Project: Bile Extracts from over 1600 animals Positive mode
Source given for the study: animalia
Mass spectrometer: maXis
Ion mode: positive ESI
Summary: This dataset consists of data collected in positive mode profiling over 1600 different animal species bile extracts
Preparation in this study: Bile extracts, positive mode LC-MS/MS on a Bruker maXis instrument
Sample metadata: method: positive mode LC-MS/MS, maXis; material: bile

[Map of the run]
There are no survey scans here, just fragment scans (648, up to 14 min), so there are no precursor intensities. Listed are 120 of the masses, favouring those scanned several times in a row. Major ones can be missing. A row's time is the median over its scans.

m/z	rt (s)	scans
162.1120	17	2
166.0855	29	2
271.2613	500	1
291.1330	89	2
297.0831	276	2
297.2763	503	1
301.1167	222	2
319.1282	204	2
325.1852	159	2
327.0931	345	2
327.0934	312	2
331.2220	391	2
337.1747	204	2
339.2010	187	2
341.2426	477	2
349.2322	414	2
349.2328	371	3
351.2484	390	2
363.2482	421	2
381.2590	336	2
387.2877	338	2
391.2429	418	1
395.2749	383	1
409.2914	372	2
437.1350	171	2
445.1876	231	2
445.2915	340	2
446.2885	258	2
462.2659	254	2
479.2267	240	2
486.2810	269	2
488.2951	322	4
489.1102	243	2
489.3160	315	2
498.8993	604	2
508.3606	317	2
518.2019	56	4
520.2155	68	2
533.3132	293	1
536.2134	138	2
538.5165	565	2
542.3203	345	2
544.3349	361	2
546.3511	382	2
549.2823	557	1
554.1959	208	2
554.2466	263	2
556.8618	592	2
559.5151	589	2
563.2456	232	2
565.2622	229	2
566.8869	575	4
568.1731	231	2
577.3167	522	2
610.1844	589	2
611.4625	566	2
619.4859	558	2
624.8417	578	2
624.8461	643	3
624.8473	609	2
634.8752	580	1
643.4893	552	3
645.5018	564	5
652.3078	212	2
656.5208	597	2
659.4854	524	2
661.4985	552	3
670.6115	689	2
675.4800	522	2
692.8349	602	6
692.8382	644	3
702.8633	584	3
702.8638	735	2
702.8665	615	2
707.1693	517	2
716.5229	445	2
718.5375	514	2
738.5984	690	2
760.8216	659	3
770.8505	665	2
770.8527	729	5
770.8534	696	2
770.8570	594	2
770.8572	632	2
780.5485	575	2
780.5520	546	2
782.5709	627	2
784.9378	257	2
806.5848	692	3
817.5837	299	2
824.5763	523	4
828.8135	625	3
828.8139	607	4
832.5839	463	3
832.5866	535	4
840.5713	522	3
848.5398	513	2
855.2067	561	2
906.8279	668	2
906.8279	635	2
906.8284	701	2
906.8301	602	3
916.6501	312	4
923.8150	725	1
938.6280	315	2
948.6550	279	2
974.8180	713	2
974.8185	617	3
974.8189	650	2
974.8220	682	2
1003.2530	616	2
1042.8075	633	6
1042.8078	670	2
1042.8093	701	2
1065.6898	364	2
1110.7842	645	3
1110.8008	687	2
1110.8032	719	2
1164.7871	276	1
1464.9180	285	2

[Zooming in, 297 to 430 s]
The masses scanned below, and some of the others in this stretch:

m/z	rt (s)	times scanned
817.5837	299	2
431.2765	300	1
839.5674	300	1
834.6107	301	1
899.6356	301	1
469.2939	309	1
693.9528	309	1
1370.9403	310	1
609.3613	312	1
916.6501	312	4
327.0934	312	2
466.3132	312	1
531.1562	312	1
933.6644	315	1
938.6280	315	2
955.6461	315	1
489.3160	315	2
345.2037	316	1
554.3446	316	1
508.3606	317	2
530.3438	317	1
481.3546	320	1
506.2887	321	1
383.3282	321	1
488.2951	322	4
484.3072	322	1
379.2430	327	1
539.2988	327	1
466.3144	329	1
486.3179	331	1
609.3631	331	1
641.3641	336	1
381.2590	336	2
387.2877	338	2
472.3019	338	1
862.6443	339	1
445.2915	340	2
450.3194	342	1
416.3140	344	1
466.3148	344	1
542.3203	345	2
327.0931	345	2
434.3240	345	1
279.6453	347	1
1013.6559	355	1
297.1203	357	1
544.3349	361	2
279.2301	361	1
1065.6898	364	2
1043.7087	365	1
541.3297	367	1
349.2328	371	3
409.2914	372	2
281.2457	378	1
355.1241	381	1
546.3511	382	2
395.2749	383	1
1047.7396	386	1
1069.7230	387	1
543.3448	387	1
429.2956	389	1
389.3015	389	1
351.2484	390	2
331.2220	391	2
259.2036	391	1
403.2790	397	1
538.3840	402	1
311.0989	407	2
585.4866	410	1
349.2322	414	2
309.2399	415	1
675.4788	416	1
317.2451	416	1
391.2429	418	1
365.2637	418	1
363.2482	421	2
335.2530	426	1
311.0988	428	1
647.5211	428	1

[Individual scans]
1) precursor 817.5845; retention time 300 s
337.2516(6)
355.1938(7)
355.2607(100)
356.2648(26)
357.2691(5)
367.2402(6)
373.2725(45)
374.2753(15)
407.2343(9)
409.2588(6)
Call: Ion formula C48H81O10+; adduct and structure open.
Fragment ions:
409.2588 = C23H37O6+
407.2343 = C30H31O+
373.2725 = C24H37O3+
367.2402 = C28H31+
355.2607 = C24H35O2+
337.2516 = C24H33O+

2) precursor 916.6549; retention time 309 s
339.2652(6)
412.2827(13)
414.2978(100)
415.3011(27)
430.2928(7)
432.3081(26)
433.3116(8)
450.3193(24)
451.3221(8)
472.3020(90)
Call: Best ion formula, uncertain: C52H90N3O10+. This ion alone may not settle the call.

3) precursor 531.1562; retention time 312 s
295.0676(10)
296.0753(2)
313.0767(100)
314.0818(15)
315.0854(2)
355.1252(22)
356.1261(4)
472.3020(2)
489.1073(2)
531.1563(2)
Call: Neutral losses: C6H8O6 to 355.1252. Tentative formulas, best first: C20H27N4O13+ 0.09.

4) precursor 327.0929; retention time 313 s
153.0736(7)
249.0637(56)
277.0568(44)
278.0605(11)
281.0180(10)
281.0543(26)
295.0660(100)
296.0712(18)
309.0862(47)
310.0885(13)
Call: Neutral losses: CH4O to 295.0660. Tentative formulas, best first: C15H16N2NaO5+ 0.15.

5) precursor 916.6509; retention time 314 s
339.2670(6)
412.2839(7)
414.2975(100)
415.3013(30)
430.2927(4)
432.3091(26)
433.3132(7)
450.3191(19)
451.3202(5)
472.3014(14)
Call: Best ion formula, uncertain: C52H90N3O10+. This ion alone may not settle the call.

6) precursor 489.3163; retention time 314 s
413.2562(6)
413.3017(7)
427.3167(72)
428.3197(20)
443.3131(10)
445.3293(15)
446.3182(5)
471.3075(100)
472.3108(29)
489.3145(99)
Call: Ion C27H46NaO6+, likely [M+Na]+ of C27H46O6; structure open. Likely class: Steroids and steroid derivatives.
Fragment ions:
489.3145 = precursor
471.3075 = C27H44NaO5+ (H2O lost)
445.3293 = C26H46NaO4+ (CO2 lost)
443.3131 = C26H44NaO4+ (CH2O2 lost)
427.3167 = C26H44NaO3+ (CH2O3 lost)
Structure candidates for C27H46O6 [M+Na]+, most likely first:
CC(CCC(O)C(C)C(=O)O)C1CCC2C3C(O)CC4CC(O)CCC4(C)C3CC(O)C12C, p=7%
CC(CCCC(C)(O)C(=O)O)C1CCC2C3C(O)CC4CC(O)CCC4(C)C3CC(O)C12C, p=5%
not listed, p=88%

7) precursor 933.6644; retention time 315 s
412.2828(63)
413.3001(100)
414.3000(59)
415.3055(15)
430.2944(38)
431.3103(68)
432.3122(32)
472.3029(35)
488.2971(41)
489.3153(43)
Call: Elutes with scan 6, and the two masses fit one molecule, C27H46O6, as [M+Na]+ there and [2M+H]+ here. [2M+H]+ of C27H46O6; probably CC(CCC(O)C(C)C(=O)O)C1CCC2C3C(O)CC4CC(O)CCC4(C)C3CC(O)C12C or a near isomer. Likely class: Steroids and steroid derivatives. This ion alone may not settle the call.
Fragment ions:
431.3103 = C27H43O4+
413.3001 = C27H41O3+

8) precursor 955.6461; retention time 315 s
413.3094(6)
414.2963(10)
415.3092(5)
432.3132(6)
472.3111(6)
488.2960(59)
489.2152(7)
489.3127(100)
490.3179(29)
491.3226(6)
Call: Comes out with scan 7, and together they fit one molecule, C27H46O6, as [2M+H]+ there and [2M+Na]+ here. The ion is then C54H92NaO12+.
Fragment ions:
415.3092 = C23H43O6+
Structure candidates for C27H46O6 [2M+Na]+, most likely first:
CC(CCC(O)C(C)C(=O)O)C1CCC2C3C(O)CC4CC(O)CCC4(C)C3CC(O)C12C, p=11%
CC(CCC(O)C(C)C1C(O)CC2C3C(O)CC4CC(O)CCC4(C)C3CCC21C)C(=O)O, p=7%
CC(CCC(O)C(C)C(=O)O)C1C(O)CC2C3C(O)CC4CC(O)CCC4(C)C3CCC21C, p=6%
CC(CCC(O)C(C)C(=O)O)C1CCC2C3CC(O)C4CC(O)CCC4(C)C3CC(O)C12C, p=4%
CC(CCC(O)C(C)C1CCC2C3C(O)CC4CC(O)CCC4(C)C3CC(O)C12C)C(=O)O, p=4%
not listed, p=68%

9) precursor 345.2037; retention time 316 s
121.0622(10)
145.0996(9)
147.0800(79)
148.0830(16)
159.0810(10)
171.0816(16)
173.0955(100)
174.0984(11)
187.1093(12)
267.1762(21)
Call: Ion C21H29O4+, likely [M+H]+ of C21H28O4; structure open. Likely class: Steroids and steroid derivatives.
Fragment ions:
267.1762 = C19H23O+ (C2H6O3 lost)
187.1093 = C13H15O+
173.0955 = C12H13O+
171.0816 = C12H11O+
159.0810 = C11H11O+
147.0800 = C10H11O+
145.0996 = C11H13+
Structure candidates, most likely first:
Deprodone, CC(=O)C1(O)CCC2C3CCC4=CC(=O)C=CC4(C)C3C(O)CC21C as [M+H]+, p=27%
CC1(O)OCC23CC(O)C4C(CCC5=CC(=O)C=CC54C)C2CCC13 as [M+H]+, p=8%
CC1CC2C3CCC4=CC(=O)C=CC4(C)C3C(O)CC2(C)C1C(=O)O as [M+H]+, p=7%
20beta-Dihydroprednisolone, CC12C=CC(=O)C=C1CCC1C2C(O)CC2(C)C1CCC2(O)C(O)CO as [M+H-H2O]+, p=5%
not listed, p=53%

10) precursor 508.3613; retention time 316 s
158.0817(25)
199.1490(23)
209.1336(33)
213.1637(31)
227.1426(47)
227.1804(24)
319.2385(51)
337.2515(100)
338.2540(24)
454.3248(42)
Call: Ion formula C29H50NO6+; adduct and structure open. Likely class: Steroids and steroid derivatives.
Fragment ions:
227.1804 = C17H23+
227.1426 = C16H19O+
213.1637 = C16H21+
209.1336 = C16H17+
199.1490 = C15H19+
158.0817 = C7H12NO3+

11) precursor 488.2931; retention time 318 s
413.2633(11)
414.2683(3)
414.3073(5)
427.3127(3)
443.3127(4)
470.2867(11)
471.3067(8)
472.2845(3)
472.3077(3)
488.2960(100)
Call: Ion formula C26H43NNaO6+; adduct and structure open. A better scan would help confirm this.

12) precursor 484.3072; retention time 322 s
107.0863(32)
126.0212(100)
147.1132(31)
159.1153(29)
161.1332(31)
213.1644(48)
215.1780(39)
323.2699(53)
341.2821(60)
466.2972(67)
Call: Ion formula C26H46NO5S+; adduct and structure open.
Fragment ions:
466.2972 = C26H44NO4S+ (H2O lost)
341.2821 = C24H37O+
323.2699 = C24H35+
215.1780 = C16H23+
161.1332 = C12H17+
159.1153 = C12H15+
126.0212 = C2H8NO3S+
107.0863 = C8H11+

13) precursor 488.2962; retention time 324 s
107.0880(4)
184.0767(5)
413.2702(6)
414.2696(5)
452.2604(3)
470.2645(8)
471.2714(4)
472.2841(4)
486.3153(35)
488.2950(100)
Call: Ion formula C26H43NNaO6+; adduct and structure open. A better scan would help confirm this.

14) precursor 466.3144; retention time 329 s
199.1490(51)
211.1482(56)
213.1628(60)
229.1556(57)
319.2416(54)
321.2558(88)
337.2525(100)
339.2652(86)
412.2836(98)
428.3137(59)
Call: Tentative: glycocholic acid (C26H43NO6, [M+H]+), CC(CCC(=O)NCC(=O)O)C1CCC2C3C(O)CC4CC(O)CCC4(C)C3CC(O)C12C, or a close isomer.
Fragment ions:
412.2836 = C26H38NO3+ (3 H2O lost)
337.2525 = C24H33O+
319.2416 = C24H31+
229.1556 = C16H21O+
213.1628 = C16H21+
211.1482 = C16H19+
199.1490 = C15H19+

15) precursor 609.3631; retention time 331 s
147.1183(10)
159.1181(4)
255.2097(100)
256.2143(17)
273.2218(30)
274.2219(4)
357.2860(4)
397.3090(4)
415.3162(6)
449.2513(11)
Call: Ion C33H53O10+, likely [M+H]+ of C33H52O10; structure open. Likely class: Steroids and steroid derivatives.
Fragment ions:
449.2513 = C25H37O7+
415.3162 = C27H43O3+
273.2218 = C19H29O+
255.2097 = C19H27+
159.1181 = C12H15+
147.1183 = C11H15+

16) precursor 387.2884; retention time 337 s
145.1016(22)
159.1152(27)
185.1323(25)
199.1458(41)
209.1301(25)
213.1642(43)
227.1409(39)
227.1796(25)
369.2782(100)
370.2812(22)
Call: Ion formula C25H39O3+; adduct and structure open. Likely class: Steroids and steroid derivatives.
Fragment ions:
369.2782 = C25H37O2+ (H2O lost)
227.1796 = C17H23+
227.1409 = C16H19O+
213.1642 = C16H21+
209.1301 = C16H17+
199.1458 = C15H19+
185.1323 = C14H17+
159.1152 = C12H15+
145.1016 = C11H13+

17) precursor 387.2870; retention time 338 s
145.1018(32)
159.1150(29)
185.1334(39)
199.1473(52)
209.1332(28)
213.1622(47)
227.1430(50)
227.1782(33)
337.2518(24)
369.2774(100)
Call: Ion formula C25H39O3+; adduct and structure open. Likely class: Steroids and steroid derivatives.
Fragment ions:
369.2774 = C25H37O2+ (H2O lost)
337.2518 = C24H33O+
227.1782 = C17H23+
227.1430 = C16H19O+
213.1622 = C16H21+
209.1332 = C16H17+
199.1473 = C15H19+
185.1334 = C14H17+
159.1150 = C12H15+
145.1018 = C11H13+

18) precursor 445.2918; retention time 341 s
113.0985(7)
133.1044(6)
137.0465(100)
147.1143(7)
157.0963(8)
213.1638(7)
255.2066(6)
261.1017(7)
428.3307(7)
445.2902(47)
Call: Best ion formula, uncertain: C25H42NaO5+. A better scan would help confirm this. Much of the strong signal is not assigned to this ion.

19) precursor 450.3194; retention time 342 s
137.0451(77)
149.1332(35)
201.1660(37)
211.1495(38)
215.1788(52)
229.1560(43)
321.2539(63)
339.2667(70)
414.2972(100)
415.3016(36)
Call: Formula C26H43NO5, ion [M+H]+. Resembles glycodeoxycholic acid (CC(CCC(=O)NCC(=O)O)C1CCC2C3CCC4CC(O)CCC4(C)C3CC(O)C12C) but not peak for peak; possibly an isomer. Class: Lipids and lipid-like molecules / Steroids and steroid derivatives.
Fragment ions:
414.2972 = C26H40NO3+ (2 H2O lost)
339.2667 = C24H35O+
321.2539 = C24H33+
229.1560 = C16H21O+
215.1788 = C16H23+
211.1495 = C16H19+
149.1332 = C11H17+

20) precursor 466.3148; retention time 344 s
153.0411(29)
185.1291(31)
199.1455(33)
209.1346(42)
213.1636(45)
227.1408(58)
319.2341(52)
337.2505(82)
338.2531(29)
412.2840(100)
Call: Tentative: glycocholic acid (C26H43NO6, [M+H]+), CC(CCC(=O)NCC(=O)O)C1CCC2C3C(O)CC4CC(O)CCC4(C)C3CC(O)C12C, or a close isomer. Belongs to Steroids and steroid derivatives.
Fragment ions:
412.2840 = C26H38NO3+ (3 H2O lost)
337.2505 = C24H33O+
227.1408 = C16H19O+
213.1636 = C16H21+
199.1455 = C15H19+

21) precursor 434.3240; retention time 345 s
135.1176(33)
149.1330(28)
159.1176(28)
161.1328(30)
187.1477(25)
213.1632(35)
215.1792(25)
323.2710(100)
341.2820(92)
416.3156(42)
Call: Formula C26H43NO4, ion [M+H]+. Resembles Glycolithocholic acid (CC(CCC(=O)NCC(=O)O)C1CCC2C3CCC4CC(O)CCC4(C)C3CCC12C) but not peak for peak; possibly an isomer. Belongs to Lipids and lipid-like molecules > Steroids and steroid derivatives.
Fragment ions:
416.3156 = C26H42NO3+ (H2O lost)
341.2820 = C24H37O+ (C2H7NO3 lost)
323.2710 = C24H35+
215.1792 = C16H23+
213.1632 = C16H21+
187.1477 = C14H19+
161.1328 = C12H17+
159.1176 = C12H15+
149.1330 = C11H17+
135.1176 = C10H15+

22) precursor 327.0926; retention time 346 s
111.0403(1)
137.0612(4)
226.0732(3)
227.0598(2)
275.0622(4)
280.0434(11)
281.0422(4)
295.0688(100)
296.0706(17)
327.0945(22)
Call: Ion C15H14F3N2O3+, likely [M+H]+ of C15H13F3N2O3; structure open.
Fragment ions:
327.0945 = precursor
295.0688 = C14H10F3N2O2+ (CH4O lost)
Structure candidates for C15H13F3N2O3 [M+H]+, most likely first:
COC(=O)c1cccnc1Nc1ccc(OC)c(C(F)(F)F)c1, p=46%
not listed, p=54%

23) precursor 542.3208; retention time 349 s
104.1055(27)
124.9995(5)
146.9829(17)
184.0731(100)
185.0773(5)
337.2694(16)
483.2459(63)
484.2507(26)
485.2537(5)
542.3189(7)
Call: Ion formula C26H50NNaO7P+; adduct and structure open. Likely class: Glycerophospholipids.
Fragment ions:
542.3189 = precursor
483.2459 = C23H41NaO7P+ (C3H9N lost)
104.1055 = C5H14NO+

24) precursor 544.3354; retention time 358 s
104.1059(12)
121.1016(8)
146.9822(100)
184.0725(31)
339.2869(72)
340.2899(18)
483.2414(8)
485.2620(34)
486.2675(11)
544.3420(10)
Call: Ion C26H52NNaO7P+, likely [M+Na]+ of C26H52NO7P; structure open. Likely class: Glycerophospholipids.
Fragment ions:
544.3420 = precursor
485.2620 = C23H43NaO7P+ (C3H9N lost)
121.1016 = C9H13+
104.1059 = C5H14NO+

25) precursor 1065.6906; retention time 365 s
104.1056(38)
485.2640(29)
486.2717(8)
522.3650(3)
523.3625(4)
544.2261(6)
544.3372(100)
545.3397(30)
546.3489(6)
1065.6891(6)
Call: Ion formula C52H104N2NaO14P2+; adduct and structure open. Much of the strong signal is not assigned to this ion.

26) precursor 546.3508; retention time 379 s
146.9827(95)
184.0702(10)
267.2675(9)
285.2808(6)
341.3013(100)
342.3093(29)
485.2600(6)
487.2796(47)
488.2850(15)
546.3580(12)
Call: Probably LPC 18:0, C26H54NO7P, as [M+Na]+.
Fragment ions:
546.3580 = precursor
487.2796 = C23H45NaO7P+ (C3H9N lost)
341.3013 = C21H41O3+
285.2808 = C18H37O2+
267.2675 = C18H35O+

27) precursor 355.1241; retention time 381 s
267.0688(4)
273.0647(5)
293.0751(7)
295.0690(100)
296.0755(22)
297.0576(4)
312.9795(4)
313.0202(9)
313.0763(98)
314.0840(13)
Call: Ion C17H18F3N2O3+, likely [M+H]+ of C17H17F3N2O3; structure open. Likely class: Benzene and substituted derivatives.
Fragment ions:
313.0763 = C14H12F3N2O3+ (C3H6 lost)
295.0690 = C14H10F3N2O2+ (C3H8O lost)
273.0647 = C15H8F3N2+

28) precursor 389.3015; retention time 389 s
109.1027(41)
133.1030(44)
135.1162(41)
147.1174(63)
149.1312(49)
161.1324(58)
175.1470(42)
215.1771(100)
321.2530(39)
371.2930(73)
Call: Ion formula C25H41O3+; adduct and structure open. Likely class: Steroids and steroid derivatives.
Fragment ions:
371.2930 = C25H39O2+ (H2O lost)
215.1771 = C16H23+
175.1470 = C13H19+
161.1324 = C12H17+
149.1312 = C11H17+
147.1174 = C11H15+
135.1162 = C10H15+
109.1027 = C8H13+
Structure candidates for C25H42O4 [M+H-H2O]+, most likely first:
Methyl Deoxycholate, COC(=O)CCC(C)C1CCC2C3CCC4CC(O)CCC4(C)C3CC(O)C12C, p=23%
COC1CCC2(C)C(CCC3C2CC(O)C2(C)C(C(C)CCC(=O)O)CCC32)C1, p=3%
not listed, p=74%

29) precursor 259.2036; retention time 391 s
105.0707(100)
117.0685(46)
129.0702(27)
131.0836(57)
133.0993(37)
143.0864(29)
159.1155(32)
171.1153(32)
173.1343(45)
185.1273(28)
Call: Best ion formula, uncertain: C18H27O+. A better scan would help confirm this.
Fragment ions:
171.1153 = C13H15+ (C5H12O lost)
159.1155 = C12H15+
143.0864 = C11H11+
133.0993 = C10H13+
131.0836 = C10H11+
129.0702 = C10H9+
117.0685 = C9H9+
105.0707 = C8H9+

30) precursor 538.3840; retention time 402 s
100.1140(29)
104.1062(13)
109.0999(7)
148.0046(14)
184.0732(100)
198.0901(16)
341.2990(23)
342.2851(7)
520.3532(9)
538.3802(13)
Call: Fragments are those of a lysophosphatidylcholine. Mass fits LPC 19:0, C27H56NO7P, as [M+H]+. The spectrum gives chain length, not branching or attachment site.
Fragment ions:
538.3802 = precursor
109.0999 = C8H13+
104.1062 = C5H14NO+

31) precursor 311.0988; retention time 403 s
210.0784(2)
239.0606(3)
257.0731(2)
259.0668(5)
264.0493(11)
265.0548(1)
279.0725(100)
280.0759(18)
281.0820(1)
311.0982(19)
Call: Tentatively COC(=O)c1cccnc1Nc1cccc(C(F)(F)F)c1C (C15H13F3N2O2, [M+H]+).
Fragment ions:
311.0982 = precursor
279.0725 = C14H10F3N2O+ (CH4O lost)
Structure candidates for C15H13F3N2O2 [M+H]+, most likely first:
COC(=O)c1cccnc1Nc1cccc(C(F)(F)F)c1C, p=70%
not listed, p=30%

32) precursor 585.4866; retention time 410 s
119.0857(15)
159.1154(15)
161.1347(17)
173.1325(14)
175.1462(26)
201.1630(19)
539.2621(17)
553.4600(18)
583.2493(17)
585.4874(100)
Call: Ion formula C38H65O4+; adduct and structure open. A better scan would help confirm this.
Fragment ions:
585.4874 = precursor
553.4600 = C37H61O3+ (CH4O lost)
201.1630 = C15H21+
175.1462 = C13H19+
173.1325 = C13H17+
159.1154 = C12H15+
119.0857 = C9H11+

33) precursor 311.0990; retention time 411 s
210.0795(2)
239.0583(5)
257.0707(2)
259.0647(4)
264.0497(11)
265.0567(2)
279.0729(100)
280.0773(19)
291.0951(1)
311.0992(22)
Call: Tentatively COC(=O)c1cccnc1Nc1cccc(C(F)(F)F)c1C (C15H13F3N2O2, [M+H]+).
Fragment ions:
311.0992 = precursor
279.0729 = C14H10F3N2O+ (CH4O lost)
259.0647 = C14H9F2N2O+
Structure candidates for C15H13F3N2O2 [M+H]+, most likely first:
COC(=O)c1cccnc1Nc1cccc(C(F)(F)F)c1C, p=70%
not listed, p=30%

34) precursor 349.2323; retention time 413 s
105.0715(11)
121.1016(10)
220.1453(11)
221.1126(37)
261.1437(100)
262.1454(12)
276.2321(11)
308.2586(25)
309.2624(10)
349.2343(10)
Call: Ion C19H34NaO4+, likely [M+Na]+ of C19H34O4; structure open.
Fragment ions:
349.2343 = precursor
261.1437 = C14H22NaO3+ (C5H12O lost)
221.1126 = C11H18NaO3+
121.1016 = C9H13+
105.0715 = C8H9+

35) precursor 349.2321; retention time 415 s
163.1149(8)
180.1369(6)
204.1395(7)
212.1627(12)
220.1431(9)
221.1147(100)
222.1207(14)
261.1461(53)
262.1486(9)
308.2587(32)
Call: Ion C19H34NaO4+, likely [M+Na]+ of C19H34O4; structure open. A better scan would help confirm this.
Fragment ions:
261.1461 = C14H22NaO3+ (C5H12O lost)
221.1147 = C11H18NaO3+

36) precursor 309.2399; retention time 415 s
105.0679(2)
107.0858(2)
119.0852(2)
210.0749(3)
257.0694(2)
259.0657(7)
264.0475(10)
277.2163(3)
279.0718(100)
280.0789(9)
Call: Best ion formula, uncertain: C19H33O3+. A better scan would help confirm this. Much of the strong signal is not assigned to this ion.

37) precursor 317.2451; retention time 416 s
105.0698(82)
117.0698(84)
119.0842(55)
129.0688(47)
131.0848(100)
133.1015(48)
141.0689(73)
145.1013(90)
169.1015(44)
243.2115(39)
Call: Tentatively the lipid FA 20:4;O methyl ester (C21H34O3, [M+H-H2O]+).
Fragment ions:
243.2115 = C18H27+ (C3H6O2 lost)
169.1015 = C13H13+
145.1013 = C11H13+
141.0689 = C11H9+
133.1015 = C10H13+
131.0848 = C10H11+
129.0688 = C10H9+
119.0842 = C9H11+
117.0698 = C9H9+
105.0698 = C8H9+

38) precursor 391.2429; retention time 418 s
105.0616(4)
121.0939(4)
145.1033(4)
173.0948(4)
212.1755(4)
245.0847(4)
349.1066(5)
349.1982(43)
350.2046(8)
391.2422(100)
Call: Neutral losses: C3H6 to 349.1982. Tentative formulas, best first: C18H35N2O7+ 0.10.

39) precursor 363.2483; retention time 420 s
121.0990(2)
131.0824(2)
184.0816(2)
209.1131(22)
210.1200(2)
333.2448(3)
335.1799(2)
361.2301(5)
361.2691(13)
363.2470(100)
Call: Best ion formula, uncertain: C20H36NaO4+. A better scan would help confirm this.
Fragment ions:
363.2470 = precursor
209.1131 = C10H18NaO3+

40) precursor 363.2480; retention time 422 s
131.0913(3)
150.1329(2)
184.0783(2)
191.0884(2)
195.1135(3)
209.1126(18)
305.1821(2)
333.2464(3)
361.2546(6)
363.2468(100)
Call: Best ion formula, uncertain: C20H36NaO4+. A better scan would help confirm this.

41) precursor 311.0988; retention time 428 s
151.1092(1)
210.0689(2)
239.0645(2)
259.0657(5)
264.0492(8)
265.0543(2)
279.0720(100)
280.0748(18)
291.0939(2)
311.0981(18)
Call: Tentatively COC(=O)c1cccnc1Nc1cccc(C(F)(F)F)c1C (C15H13F3N2O2, [M+H]+).
Fragment ions:
311.0981 = precursor
279.0720 = C14H10F3N2O+ (CH4O lost)
Structure candidates for C15H13F3N2O2 [M+H]+, most likely first:
COC(=O)c1cccnc1Nc1cccc(C(F)(F)F)c1C, p=70%
not listed, p=30%

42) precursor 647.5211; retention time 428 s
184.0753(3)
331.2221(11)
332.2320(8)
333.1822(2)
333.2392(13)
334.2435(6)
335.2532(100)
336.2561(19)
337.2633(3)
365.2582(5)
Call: Best ion formula, uncertain: C38H72NaO6+. A better scan would help confirm this.
Fragment ions:
335.2532 = C19H36NaO3+

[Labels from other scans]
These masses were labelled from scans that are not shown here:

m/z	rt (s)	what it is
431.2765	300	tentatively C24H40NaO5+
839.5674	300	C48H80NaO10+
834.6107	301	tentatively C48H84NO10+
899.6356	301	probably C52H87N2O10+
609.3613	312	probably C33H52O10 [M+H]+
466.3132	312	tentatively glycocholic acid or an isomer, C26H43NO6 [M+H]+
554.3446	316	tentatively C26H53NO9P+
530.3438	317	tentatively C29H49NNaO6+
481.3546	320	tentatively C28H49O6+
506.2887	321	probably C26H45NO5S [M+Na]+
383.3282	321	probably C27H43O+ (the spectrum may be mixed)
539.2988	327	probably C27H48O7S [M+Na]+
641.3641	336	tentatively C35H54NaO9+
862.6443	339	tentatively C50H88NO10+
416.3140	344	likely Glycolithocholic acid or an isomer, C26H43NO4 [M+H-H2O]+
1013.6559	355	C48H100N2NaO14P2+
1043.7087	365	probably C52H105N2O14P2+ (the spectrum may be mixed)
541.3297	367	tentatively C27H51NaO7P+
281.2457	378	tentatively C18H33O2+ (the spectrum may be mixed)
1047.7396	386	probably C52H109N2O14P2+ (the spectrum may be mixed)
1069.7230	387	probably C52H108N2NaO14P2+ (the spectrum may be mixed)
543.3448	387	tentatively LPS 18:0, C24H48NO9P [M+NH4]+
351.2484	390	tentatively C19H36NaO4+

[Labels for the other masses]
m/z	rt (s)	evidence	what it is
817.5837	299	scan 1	C48H81O10+
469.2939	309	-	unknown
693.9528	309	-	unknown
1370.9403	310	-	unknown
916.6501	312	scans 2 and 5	tentatively C52H90N3O10+
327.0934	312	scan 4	unknown
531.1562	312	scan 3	unknown
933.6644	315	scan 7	likely CC(CCC(O)C(C)C(=O)O)C1CCC2C3C(O)CC4CC(O)CCC4(C)C3CC(O)C12C or an isomer, C27H46O6 [2M+H]+
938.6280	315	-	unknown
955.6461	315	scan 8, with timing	probably [2M+Na]+ of the molecule that gives 933.6644 (C27H46O6)
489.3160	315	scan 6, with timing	probably [M+Na]+ of the molecule that gives 933.6644 (C27H46O6)
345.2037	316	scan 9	probably C21H28O4 [M+H]+
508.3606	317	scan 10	C29H50NO6+
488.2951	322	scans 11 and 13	probably C26H43NNaO6+
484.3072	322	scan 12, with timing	probably [M+H]+ of the molecule that gives 506.2887 (C26H45NO5S)
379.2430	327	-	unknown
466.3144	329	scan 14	tentatively glycocholic acid or an isomer, C26H43NO6 [M+H]+
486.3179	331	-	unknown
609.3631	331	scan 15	probably C33H52O10 [M+H]+
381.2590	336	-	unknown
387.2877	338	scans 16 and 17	C25H39O3+
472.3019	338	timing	probably [M+Na]+ of the molecule that gives 450.3194 (tentatively glycodeoxycholic acid or an isomer)
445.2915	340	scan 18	tentatively C25H42NaO5+ (the spectrum may be mixed)
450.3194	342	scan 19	tentatively glycodeoxycholic acid or an isomer, C26H43NO5 [M+H]+
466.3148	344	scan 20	tentatively glycocholic acid or an isomer, C26H43NO6 [M+H]+
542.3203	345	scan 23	C26H50NNaO7P+
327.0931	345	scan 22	probably C15H13F3N2O3 [M+H]+
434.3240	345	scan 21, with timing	probably [M+H]+ of the molecule that gives 416.3140 (likely Glycolithocholic acid or an isomer)
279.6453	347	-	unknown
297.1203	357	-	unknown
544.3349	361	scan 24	probably C26H52NO7P [M+Na]+
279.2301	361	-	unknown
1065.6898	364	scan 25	probably C52H104N2NaO14P2+ (the spectrum may be mixed)
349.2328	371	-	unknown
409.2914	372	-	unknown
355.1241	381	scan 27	probably C17H17F3N2O3 [M+H]+
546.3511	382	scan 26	likely LPC 18:0, C26H54NO7P [M+Na]+
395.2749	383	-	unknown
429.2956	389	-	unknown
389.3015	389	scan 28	C25H41O3+
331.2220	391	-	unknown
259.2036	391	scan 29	tentatively C18H27O+
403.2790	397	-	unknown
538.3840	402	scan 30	LPC 19:0, C27H56NO7P [M+H]+
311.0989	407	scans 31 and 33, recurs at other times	tentatively COC(=O)c1cccnc1Nc1cccc(C(F)(F)F)c1C, C15H13F3N2O2 [M+H]+ (perhaps background, or a peak's tail)
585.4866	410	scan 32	probably C38H65O4+
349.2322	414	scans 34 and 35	probably C19H34O4 [M+Na]+
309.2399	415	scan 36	tentatively C19H33O3+ (the spectrum may be mixed)
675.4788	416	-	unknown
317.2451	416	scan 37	tentatively FA 20:4;O methyl ester, C21H34O3 [M+H-H2O]+
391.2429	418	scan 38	unknown
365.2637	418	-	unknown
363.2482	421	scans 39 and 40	tentatively C20H36NaO4+
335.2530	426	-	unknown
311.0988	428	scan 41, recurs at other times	tentatively COC(=O)c1cccnc1Nc1cccc(C(F)(F)F)c1C, C15H13F3N2O2 [M+H]+ (perhaps background, or a peak's tail)
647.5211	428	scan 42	tentatively C38H72NaO6+

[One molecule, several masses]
- At 315 s, 3 masses probably come from one molecule, likely CC(CCC(O)C(C)C(=O)O)C1CCC2C3C(O)CC4CC(O)CCC4(C)C3CC(O)C12C or an isomer (C27H46O6): 933.6644 [2M+H]+, 489.3160 [M+Na]+ and 955.6461 [2M+Na]+.
- At 321 s, 2 masses probably come from one molecule, C26H45NO5S: 506.2887 [M+Na]+ and 484.3072 [M+H]+.
- At 342 s, 2 masses probably come from one molecule, tentatively glycodeoxycholic acid or an isomer (C26H43NO5): 450.3194 [M+H]+ and 472.3019 [M+Na]+.
- At 344 s, 2 masses probably come from one molecule, likely Glycolithocholic acid or an isomer (C26H43NO4): 416.3140 [M+H-H2O]+ and 434.3240 [M+H]+.